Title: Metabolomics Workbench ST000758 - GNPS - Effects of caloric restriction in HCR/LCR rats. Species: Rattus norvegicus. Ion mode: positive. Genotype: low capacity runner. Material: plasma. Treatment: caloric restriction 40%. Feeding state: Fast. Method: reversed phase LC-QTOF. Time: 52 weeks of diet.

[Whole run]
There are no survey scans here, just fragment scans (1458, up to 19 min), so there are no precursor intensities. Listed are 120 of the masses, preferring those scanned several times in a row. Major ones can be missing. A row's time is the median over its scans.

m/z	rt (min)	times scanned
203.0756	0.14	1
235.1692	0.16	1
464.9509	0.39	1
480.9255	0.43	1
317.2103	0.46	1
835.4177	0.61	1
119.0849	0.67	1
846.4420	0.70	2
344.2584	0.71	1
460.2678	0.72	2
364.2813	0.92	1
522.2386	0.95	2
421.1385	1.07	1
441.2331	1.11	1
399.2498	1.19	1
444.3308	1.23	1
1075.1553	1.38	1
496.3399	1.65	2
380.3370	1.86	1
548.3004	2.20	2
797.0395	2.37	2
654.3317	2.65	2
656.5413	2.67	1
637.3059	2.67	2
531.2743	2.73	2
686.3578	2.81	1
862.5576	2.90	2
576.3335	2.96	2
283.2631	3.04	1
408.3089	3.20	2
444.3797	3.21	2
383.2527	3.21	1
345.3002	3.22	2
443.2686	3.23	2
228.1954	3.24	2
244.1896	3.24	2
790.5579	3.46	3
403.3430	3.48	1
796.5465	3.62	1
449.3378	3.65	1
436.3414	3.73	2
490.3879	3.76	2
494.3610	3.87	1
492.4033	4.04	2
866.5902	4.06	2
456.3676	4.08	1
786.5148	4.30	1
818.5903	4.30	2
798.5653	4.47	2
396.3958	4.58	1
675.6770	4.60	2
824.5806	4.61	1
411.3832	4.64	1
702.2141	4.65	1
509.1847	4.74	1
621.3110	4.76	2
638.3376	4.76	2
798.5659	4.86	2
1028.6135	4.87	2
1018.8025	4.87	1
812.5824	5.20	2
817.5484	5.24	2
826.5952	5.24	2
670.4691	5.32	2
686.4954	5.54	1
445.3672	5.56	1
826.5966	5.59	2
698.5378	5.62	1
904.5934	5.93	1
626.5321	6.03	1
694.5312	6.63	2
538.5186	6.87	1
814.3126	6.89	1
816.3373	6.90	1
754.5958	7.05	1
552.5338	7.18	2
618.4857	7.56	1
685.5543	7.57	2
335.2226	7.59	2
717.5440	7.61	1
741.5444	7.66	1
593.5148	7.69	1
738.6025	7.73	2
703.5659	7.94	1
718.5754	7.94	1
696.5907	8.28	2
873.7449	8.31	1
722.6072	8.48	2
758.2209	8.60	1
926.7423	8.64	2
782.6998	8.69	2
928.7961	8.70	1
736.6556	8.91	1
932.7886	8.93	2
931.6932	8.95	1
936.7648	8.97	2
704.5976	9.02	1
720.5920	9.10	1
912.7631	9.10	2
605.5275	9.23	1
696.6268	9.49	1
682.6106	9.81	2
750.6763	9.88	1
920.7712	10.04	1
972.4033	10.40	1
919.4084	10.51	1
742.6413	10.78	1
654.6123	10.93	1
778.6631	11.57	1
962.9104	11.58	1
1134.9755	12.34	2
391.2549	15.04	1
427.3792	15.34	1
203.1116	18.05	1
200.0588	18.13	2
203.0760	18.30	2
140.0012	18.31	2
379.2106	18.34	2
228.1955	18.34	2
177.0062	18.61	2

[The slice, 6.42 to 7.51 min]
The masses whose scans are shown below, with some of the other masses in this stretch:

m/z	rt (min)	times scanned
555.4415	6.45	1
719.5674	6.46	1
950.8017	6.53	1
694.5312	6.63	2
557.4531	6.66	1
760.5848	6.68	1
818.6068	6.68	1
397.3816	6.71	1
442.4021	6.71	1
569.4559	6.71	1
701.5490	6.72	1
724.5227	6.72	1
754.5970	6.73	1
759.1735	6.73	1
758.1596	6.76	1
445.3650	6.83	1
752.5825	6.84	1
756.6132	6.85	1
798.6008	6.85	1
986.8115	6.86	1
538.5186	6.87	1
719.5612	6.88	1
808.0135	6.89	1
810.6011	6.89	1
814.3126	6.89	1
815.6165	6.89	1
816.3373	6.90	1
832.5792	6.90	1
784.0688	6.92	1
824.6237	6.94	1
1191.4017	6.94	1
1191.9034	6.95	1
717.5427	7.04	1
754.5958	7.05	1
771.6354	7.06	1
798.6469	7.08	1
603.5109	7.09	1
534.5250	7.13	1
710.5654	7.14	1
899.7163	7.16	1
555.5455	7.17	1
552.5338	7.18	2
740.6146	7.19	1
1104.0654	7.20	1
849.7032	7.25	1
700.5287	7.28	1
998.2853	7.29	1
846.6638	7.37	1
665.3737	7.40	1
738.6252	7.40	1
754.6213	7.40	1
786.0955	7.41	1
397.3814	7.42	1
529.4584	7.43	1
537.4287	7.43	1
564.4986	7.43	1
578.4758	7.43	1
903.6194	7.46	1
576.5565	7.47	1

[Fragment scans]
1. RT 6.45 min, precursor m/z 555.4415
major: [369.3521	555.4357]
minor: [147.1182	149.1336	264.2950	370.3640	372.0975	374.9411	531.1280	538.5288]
Ion formula probably C36H59O4+. Estimated probability 0.59.
Peaks:
m/z 149.1336 C11H17+
m/z 369.3521 C27H45+
m/z 555.4357 C36H59O4+ (precursor)

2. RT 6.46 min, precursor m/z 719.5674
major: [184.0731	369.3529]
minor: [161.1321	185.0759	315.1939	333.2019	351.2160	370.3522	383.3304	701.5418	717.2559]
Candidate ion formulas, none certain: C39H80N2O7P+ 0.32.

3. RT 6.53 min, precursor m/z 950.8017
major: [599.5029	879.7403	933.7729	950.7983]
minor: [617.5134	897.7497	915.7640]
Ion formula probably C57H108NO9+.
Peaks:
m/z 617.5134 C39H69O5+
m/z 879.7403 C57H99O6+
m/z 897.7497 C57H101O7+
m/z 915.7640 C57H103O8+
m/z 933.7729 C57H105O9+
m/z 950.7983 C57H108NO9+ (precursor)

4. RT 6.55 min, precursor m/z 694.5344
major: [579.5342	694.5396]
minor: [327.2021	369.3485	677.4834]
Composition C37H77NO8P+; not identified further.

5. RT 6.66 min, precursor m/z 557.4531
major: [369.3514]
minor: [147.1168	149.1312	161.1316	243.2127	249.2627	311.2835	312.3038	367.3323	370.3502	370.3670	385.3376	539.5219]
Ion formula probably C36H61O4+. This scan alone may not settle the call. Estimated probability 0.83.
Peaks:
m/z 369.3514 C27H45+

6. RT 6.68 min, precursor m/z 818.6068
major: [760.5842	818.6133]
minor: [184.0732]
Ion formula probably C48H85NO7P+. This scan alone may not settle the call. Some main peaks are unassigned, so the spectrum may be mixed.

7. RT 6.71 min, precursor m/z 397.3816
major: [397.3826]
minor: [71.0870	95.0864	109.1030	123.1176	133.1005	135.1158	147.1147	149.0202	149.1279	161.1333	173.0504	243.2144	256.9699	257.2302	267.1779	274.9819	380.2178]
Ion formula probably C29H49+.

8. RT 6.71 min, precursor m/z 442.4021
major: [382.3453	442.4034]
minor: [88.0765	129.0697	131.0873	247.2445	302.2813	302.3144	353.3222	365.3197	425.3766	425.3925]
Candidate ion formulas, none certain: C30H52NO+ 0.59; C25H52N3O3+ 0.13. The first would be C30H51NO as [M+H]+. If C30H52NO+: assigned product ions: 382.3453 C27H44N+, 365.3197 C27H41+, 88.0765 C4H10NO+.

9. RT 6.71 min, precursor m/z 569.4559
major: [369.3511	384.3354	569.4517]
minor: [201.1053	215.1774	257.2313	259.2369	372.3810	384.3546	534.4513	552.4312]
Ion formula probably C37H61O4+. Estimated probability 0.66.
Peaks:
m/z 369.3511 C27H45+
m/z 569.4517 C37H61O4+ (precursor)

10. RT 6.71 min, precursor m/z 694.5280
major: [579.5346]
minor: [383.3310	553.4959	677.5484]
Likely inorganic or metal-containing ion. Estimated probability 0.80.

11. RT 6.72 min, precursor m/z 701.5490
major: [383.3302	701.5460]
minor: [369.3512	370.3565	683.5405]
Candidate ion formulas, none certain: C39H77N2O6S+ 0.09.

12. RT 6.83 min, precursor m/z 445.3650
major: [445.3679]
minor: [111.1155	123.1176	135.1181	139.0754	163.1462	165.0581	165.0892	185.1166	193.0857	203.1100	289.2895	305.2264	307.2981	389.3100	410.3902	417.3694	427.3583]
Ion formula probably C29H49O3+. This scan alone may not settle the call. Estimated probability 0.78.
Peaks:
m/z 123.1176 C9H15+
m/z 139.0754 C8H11O2+
m/z 185.1166 C10H17O3+
m/z 193.0857 C11H13O3+
m/z 289.2895 C21H37+
m/z 307.2981 C21H39O+
m/z 427.3583 C29H47O2+
m/z 445.3679 C29H49O3+ (precursor)

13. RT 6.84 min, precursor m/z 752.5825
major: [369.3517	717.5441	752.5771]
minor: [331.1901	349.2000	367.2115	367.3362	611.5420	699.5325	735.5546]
Losses from the precursor: NH3 to 735.5546, H2O + NH3 to 717.5441. Candidate ion formulas, none certain: C47H78NO6+ 0.76; C42H78N3O8+ 0.08. The first would be C47H74O6 as [M+NH4]+. If C47H78NO6+: fragment formulas: 735.5546 C47H75O6+, 717.5441 C47H73O5+, 699.5325 C47H71O4+, 611.5420 C41H71O3+, 369.3517 C27H45+, 367.2115 C20H31O6+, 349.2000 C20H29O5+, 331.1901 C20H27O4+.

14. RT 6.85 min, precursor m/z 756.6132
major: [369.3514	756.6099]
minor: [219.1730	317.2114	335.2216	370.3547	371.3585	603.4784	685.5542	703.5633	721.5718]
[M+NH4]+ of C47H78O6; best candidate, uncertain: CCCCCC(O)C=CC1C(O)CC(O)C1CC(=O)CCCCC(=O)OC1CCC2(C)C(=CCC3C2CCC2(C)C(C(C)CCCC(C)C)CCC32)C1. Estimated probability 0.56.
Peaks:
m/z 317.2114 C20H29O3+
m/z 335.2216 C20H31O4+
m/z 369.3514 C27H45+
m/z 685.5542 C47H73O3+
m/z 703.5633 C47H75O4+
m/z 756.6099 C47H82NO6+ (precursor)
Structure candidates for C47H78O6 [M+NH4]+, most likely first:
CCCCCC(O)C=CC1C(O)CC(O)C1CC(=O)CCCCC(=O)OC1CCC2(C)C(=CCC3C2CCC2(C)C(C(C)CCCC(C)C)CCC32)C1 56%
CCCCCC(O)C=CC1OC(O)CC(O)C1CC=CCCCC(=O)OC1CCC2(C)C(=CCC3C2CCC2(C)C(C(C)CCCC(C)C)CCC32)C1 25%
none of these 19%

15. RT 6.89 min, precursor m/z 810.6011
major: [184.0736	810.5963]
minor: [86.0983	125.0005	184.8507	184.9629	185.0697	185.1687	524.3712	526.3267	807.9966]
phosphatidylcholine; PC 38:4; C46H84NO8P; [M+H]+.
Peaks:
m/z 125.0005 C2H6O4P+
m/z 184.0736 C5H15NO4P+
m/z 524.3712 C26H55NO7P+
m/z 526.3267 C28H49NO6P+
m/z 810.5963 C46H85NO8P+ (precursor)

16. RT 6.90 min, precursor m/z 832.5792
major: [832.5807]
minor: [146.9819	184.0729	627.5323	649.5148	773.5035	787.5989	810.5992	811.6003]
Elutes with scan 15, and together they fit one molecule, C46H84NO8P, as [M+H]+ there and [M+Na]+ here. That would make the ion C46H84NNaO8P+.

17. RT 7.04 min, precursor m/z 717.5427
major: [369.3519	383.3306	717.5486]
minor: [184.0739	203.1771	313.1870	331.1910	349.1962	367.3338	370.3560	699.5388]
Candidate ion formulas, none certain: C39H77N2O7S+ 0.09.

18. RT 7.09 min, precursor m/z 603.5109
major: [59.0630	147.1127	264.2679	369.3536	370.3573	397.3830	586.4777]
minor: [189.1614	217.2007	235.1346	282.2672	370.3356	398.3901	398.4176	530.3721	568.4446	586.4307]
Small ions: 147.1127 C6H15N2O2+. Candidate ion formulas, none certain: C37H67N2O4+ 0.10.

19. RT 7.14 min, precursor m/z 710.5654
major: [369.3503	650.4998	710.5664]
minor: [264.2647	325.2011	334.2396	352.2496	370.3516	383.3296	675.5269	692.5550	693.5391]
Losses from the precursor: NH3 to 693.5391. Candidate ion formulas, none certain: C38H77N3NaO7+ 0.11.

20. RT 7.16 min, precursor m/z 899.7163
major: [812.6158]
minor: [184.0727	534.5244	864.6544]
Ion formula probably C51H100N2O8P+.
Peaks:
m/z 184.0727 C5H15NO4P+
m/z 812.6158 C46H87NO8P+

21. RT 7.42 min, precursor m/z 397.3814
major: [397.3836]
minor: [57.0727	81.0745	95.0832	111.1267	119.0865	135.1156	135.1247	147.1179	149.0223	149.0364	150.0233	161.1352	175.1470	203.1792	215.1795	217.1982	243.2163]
Ion formula probably C29H49+.

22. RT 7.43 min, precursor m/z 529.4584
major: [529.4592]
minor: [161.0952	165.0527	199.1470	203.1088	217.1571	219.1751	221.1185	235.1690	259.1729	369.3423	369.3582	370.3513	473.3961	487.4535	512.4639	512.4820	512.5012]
Ion formula probably C35H61O3+. This scan alone may not settle the call.

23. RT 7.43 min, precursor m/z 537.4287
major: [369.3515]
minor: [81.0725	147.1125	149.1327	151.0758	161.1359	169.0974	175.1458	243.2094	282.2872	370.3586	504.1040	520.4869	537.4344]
Ion formula probably C34H58NaO3+. Estimated probability 0.59.
Peaks:
m/z 151.0758 C9H11O2+
m/z 537.4344 C34H58NaO3+ (precursor)

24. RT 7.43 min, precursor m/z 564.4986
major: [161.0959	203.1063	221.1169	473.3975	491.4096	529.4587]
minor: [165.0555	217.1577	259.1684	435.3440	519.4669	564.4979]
C35H66NO4+; most likely C35H62O4 as [M+NH4]+. No structure assigned.

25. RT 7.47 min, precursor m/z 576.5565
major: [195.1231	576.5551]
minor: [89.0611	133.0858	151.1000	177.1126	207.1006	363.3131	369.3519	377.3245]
C34H74NO5+; most likely C34H70O5 as [M+NH4]+. No structure assigned. Estimated probability 0.74.
Peaks:
m/z 195.1231 C8H19O5+
m/z 363.3131 C20H43O5+
m/z 377.3245 C21H45O5+
m/z 576.5551 C34H74NO5+ (precursor)
Structure candidates for C34H70O5 [M+NH4]+, most likely first:
CCCCCCCCCCCCCCCCCCCCCCCCCCOCCOCCOCCOCCO (in silico) 16%
CCCCCCCCCCCCCOCCOCCOCCOCCOCCCCCCCCCCCCC 6%
none of these 78%

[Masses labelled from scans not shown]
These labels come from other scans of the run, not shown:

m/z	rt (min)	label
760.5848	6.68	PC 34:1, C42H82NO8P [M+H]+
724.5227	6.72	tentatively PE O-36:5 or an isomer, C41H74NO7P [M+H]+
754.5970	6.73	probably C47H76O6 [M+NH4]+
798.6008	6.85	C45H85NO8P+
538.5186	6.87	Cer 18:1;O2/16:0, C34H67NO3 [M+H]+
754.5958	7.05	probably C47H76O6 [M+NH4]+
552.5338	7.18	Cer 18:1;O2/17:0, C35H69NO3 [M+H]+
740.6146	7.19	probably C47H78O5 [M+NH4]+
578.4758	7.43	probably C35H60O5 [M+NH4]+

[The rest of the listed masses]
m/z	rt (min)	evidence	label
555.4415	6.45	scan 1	tentatively C36H59O4+
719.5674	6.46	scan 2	unassigned
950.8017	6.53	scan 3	tentatively C57H108NO9+
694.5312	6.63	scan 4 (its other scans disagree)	probably C37H77NO8P+
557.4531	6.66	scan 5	tentatively C36H61O4+
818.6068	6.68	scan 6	tentatively C48H85NO7P+ (the spectrum may be mixed)
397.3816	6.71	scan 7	tentatively C29H49+
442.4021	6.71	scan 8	unassigned
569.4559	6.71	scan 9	tentatively C37H61O4+
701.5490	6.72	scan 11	unassigned
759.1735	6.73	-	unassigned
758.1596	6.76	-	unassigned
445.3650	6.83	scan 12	tentatively C29H49O3+
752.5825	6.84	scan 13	unassigned
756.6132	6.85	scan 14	tentatively CCCCCC(O)C=CC1C(O)CC(O)C1CC(=O)CCCCC(=O)OC1CCC2(C)C(=CCC3C2CCC2(C)C(C(C)CCCC(C)C)CCC32)C1, C47H78O6 [M+NH4]+
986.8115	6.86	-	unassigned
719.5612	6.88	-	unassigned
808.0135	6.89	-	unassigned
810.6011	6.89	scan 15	PC 38:4, C46H84NO8P [M+H]+
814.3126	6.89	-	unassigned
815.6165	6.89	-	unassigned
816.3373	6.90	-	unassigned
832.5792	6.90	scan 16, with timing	probably [M+Na]+ of the molecule that gives 810.6011 (PC 38:4)
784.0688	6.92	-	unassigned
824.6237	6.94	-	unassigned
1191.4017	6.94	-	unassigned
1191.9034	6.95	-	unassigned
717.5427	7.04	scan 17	unassigned
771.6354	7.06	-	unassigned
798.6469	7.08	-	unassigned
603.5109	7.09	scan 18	unassigned
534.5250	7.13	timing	probably [M+H-H2O]+ of the molecule that gives 552.5338 (Cer 18:1;O2/17:0)
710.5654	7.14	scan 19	unassigned
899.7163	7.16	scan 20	tentatively C51H100N2O8P+
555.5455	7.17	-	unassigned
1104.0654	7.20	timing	probably [2M+H]+ of the molecule that gives 552.5338 (Cer 18:1;O2/17:0)
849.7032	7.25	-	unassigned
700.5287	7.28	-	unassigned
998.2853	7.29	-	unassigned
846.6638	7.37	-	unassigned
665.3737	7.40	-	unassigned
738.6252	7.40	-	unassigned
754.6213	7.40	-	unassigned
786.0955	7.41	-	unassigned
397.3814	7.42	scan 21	tentatively C29H49+
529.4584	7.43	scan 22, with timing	probably [M+H-H2O]+ of the molecule that gives 564.4986 (C35H62O4)
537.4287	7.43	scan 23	tentatively C34H58NaO3+
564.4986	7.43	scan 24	probably C35H62O4 [M+NH4]+
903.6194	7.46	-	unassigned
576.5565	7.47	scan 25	probably C34H70O5 [M+NH4]+

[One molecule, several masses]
- At 6.89 min, 2 masses probably come from one molecule, PC 38:4 (C46H84NO8P): 810.6011 [M+H]+ and 832.5792 [M+Na]+.
- At 7.18 min, 3 masses probably come from one molecule, Cer 18:1;O2/17:0 (C35H69NO3): 552.5338 [M+H]+, 534.5250 [M+H-H2O]+ and 1104.0654 [2M+H]+.
- At 7.43 min, 2 masses probably come from one molecule, C35H62O4: 564.4986 [M+NH4]+ and 529.4584 [M+H-H2O]+.